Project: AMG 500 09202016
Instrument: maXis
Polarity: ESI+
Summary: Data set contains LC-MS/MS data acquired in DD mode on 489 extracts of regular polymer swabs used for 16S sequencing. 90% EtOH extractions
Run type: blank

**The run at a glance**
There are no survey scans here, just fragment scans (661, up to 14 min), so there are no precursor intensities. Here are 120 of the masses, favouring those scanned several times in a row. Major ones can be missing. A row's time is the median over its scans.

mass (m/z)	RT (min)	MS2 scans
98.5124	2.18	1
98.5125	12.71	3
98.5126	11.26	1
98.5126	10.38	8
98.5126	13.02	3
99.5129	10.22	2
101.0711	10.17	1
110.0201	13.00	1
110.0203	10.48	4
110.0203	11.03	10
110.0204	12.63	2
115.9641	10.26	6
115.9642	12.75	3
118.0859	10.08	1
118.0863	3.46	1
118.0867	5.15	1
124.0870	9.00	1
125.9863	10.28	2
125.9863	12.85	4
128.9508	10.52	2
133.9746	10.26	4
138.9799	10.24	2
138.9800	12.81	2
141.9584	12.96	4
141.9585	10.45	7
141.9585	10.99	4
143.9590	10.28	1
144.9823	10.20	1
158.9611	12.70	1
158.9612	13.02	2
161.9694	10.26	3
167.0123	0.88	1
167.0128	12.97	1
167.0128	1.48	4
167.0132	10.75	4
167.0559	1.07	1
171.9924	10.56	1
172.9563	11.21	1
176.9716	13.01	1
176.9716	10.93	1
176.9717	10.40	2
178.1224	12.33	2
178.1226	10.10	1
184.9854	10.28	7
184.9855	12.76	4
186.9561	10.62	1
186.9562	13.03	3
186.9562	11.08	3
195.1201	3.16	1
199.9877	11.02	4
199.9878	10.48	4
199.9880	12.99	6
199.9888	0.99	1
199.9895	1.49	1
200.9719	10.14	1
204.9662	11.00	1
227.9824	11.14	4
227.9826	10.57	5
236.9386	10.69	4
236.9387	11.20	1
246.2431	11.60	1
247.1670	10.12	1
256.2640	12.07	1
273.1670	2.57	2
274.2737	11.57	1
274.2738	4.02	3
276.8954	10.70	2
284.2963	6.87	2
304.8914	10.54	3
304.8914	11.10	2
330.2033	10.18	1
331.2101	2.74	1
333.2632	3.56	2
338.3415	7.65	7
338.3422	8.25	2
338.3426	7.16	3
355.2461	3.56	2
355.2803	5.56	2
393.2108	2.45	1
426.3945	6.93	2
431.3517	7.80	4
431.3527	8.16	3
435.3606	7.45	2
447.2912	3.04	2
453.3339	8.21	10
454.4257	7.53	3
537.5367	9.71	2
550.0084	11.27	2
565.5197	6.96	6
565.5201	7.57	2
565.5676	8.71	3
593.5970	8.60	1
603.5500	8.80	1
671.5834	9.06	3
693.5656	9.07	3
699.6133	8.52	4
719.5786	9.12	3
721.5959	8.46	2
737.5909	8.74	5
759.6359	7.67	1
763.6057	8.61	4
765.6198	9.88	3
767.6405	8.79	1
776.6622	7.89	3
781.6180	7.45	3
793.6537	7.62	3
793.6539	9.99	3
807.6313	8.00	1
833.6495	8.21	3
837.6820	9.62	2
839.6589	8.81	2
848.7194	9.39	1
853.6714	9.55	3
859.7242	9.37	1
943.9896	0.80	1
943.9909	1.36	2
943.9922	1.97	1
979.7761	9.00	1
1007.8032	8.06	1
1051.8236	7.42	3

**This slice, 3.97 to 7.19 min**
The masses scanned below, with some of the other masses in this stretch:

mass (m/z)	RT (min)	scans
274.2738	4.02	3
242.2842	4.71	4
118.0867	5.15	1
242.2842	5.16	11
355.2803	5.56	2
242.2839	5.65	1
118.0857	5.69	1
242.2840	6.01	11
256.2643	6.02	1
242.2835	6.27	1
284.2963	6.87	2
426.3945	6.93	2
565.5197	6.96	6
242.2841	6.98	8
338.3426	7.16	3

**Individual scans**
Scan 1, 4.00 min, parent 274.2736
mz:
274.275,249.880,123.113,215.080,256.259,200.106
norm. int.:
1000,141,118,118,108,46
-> Tentative composition C16H36NO2+.

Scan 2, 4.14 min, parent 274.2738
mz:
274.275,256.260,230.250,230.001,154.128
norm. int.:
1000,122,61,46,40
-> Ion formula C16H36NO2+; adduct and structure open.

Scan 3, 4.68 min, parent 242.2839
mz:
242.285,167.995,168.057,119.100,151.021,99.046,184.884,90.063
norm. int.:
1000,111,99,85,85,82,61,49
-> Tentative composition C16H36N+.

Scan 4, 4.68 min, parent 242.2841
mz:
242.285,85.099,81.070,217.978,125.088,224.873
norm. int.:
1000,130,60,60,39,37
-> Ion formula C16H36N+; adduct and structure open. This scan alone may not settle the call.

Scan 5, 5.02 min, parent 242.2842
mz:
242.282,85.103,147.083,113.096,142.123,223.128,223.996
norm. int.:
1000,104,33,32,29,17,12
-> Ion formula C16H36N+; adduct and structure open.

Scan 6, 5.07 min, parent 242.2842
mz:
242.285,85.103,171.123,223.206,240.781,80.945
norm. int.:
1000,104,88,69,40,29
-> Ion formula C16H36N+; adduct and structure open.

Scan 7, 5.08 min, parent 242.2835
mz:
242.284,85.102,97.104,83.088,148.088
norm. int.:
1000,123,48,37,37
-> Ion formula C16H36N+; adduct and structure open. This scan alone may not settle the call.

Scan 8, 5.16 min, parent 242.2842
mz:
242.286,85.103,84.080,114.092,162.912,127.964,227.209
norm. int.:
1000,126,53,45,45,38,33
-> Tentative composition C16H36N+.

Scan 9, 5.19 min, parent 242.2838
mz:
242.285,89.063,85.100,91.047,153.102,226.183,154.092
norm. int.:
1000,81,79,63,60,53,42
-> Ion formula C16H36N+; adduct and structure open.

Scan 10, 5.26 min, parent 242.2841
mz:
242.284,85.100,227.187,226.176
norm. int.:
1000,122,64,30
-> Tentative composition C16H36N+. This scan alone may not settle the call.

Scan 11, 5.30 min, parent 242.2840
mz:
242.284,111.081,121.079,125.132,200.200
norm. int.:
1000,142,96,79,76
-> Tentative composition C16H36N+.

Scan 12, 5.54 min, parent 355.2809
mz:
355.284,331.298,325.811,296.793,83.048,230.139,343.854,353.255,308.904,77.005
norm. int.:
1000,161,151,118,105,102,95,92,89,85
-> Ion formula C19H40NaO4+; adduct and structure open. Another ion of the same compound would help confirm this.

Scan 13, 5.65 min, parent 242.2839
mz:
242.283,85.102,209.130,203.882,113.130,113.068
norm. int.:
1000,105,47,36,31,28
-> Ion formula C16H36N+; adduct and structure open.

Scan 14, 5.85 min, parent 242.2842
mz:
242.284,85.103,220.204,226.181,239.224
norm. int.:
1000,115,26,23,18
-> Ion formula C16H36N+; adduct and structure open.

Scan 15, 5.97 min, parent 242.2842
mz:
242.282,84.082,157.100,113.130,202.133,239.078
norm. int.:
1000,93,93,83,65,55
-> Ion formula C16H36N+; adduct and structure open.

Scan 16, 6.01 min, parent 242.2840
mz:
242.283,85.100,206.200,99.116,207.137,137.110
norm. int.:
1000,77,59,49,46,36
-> Ion formula C16H36N+; adduct and structure open.

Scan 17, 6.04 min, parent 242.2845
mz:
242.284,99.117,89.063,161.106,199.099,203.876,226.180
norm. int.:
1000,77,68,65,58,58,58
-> Ion formula C16H36N+; adduct and structure open.

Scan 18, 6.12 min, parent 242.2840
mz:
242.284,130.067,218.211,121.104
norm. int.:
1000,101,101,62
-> Tentative composition C16H36N+.

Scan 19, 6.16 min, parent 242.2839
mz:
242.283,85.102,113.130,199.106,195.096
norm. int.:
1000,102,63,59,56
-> Ion formula C16H36N+; adduct and structure open. This scan alone may not settle the call.

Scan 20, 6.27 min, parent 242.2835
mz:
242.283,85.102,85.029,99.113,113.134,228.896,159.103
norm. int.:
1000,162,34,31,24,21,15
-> Tentative composition C16H36N+. This scan alone may not settle the call.

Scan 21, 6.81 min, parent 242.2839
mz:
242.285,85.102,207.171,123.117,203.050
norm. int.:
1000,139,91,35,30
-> Ion formula C16H36N+; adduct and structure open.

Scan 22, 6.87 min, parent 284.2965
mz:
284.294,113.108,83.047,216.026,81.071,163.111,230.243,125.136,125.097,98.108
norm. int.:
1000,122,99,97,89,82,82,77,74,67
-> Tentative composition C18H38NO+. This scan alone may not settle the call.

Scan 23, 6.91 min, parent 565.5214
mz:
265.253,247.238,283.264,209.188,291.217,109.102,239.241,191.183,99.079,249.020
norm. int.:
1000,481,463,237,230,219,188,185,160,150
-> Tentative composition C36H69O4+.

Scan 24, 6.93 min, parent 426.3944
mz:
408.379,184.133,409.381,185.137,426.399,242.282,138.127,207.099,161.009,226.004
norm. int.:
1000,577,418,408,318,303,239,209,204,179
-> Tentative composition C26H52NO3+. This scan alone may not settle the call.

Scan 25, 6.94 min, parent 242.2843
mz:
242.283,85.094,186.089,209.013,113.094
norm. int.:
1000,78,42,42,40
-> Tentative composition C16H36N+.

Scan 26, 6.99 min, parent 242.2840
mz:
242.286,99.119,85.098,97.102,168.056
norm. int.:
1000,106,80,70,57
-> Ion formula C16H36N+; adduct and structure open.

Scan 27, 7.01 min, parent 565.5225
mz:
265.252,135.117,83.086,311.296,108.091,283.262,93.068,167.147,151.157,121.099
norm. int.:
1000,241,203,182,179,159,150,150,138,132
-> Tentative composition C36H69O4+. This scan alone may not settle the call. Estimated probability 0.85.
Annotated peaks:
- 283.262 C18H35O2+
- 265.252 C18H33O+
- 135.117 C10H15+
- 83.086 C6H11+

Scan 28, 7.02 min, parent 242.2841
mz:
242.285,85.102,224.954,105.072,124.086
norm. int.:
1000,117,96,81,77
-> Ion formula C16H36N+; adduct and structure open.

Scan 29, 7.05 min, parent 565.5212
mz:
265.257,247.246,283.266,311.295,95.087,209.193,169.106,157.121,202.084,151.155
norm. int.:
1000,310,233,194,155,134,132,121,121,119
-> Tentative composition C36H69O4+. Much of the strong signal is not assigned to this ion.

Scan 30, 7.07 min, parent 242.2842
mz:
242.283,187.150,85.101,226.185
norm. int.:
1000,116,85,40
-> Ion formula C16H36N+; adduct and structure open.

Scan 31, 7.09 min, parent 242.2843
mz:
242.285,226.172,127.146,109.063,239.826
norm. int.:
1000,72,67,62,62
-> Tentative composition C16H36N+.

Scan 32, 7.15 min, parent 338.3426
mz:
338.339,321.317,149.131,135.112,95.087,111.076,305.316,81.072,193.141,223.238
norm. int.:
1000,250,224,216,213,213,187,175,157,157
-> Tentative composition C22H44NO+. Much of the strong signal is not assigned to this ion.

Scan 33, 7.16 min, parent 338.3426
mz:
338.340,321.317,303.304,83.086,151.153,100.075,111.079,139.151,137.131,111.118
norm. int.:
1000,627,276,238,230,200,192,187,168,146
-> Probably FA 22:1 amide, C22H43NO, as [M+H]+. Estimated probability 0.74.
Annotated peaks:
- 338.340 precursor
- 321.317 C22H41O+ (NH3 lost)
- 303.304 C22H39+ (H2O + NH3 lost)
- 137.131 C10H17+
- 111.118 C8H15+
- 111.079 C7H11O+
- 100.075 C5H10NO+
- 83.086 C6H11+

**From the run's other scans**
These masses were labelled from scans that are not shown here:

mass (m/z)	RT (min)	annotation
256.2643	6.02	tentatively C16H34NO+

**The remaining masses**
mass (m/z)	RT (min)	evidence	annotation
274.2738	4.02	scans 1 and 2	tentatively C16H36NO2+
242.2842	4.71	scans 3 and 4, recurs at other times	tentatively C16H36N+ (perhaps background, or a peak's tail)
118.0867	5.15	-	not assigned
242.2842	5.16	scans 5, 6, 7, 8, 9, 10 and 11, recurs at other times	probably C16H36N+ (perhaps background, or a peak's tail)
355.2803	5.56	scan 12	probably C19H40NaO4+
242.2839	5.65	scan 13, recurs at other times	probably C16H36N+ (perhaps background, or a peak's tail)
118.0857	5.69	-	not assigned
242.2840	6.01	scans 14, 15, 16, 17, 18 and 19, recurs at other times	probably C16H36N+ (perhaps background, or a peak's tail)
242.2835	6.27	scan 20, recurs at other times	tentatively C16H36N+ (perhaps background, or a peak's tail)
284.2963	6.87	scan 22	tentatively C18H38NO+
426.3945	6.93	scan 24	tentatively C26H52NO3+
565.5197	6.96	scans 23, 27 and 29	tentatively C36H69O4+
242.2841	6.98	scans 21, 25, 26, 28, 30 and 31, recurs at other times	probably C16H36N+ (perhaps background, or a peak's tail)
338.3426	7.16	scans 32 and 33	likely FA 22:1 amide, C22H43NO [M+H]+, usually a lab contaminant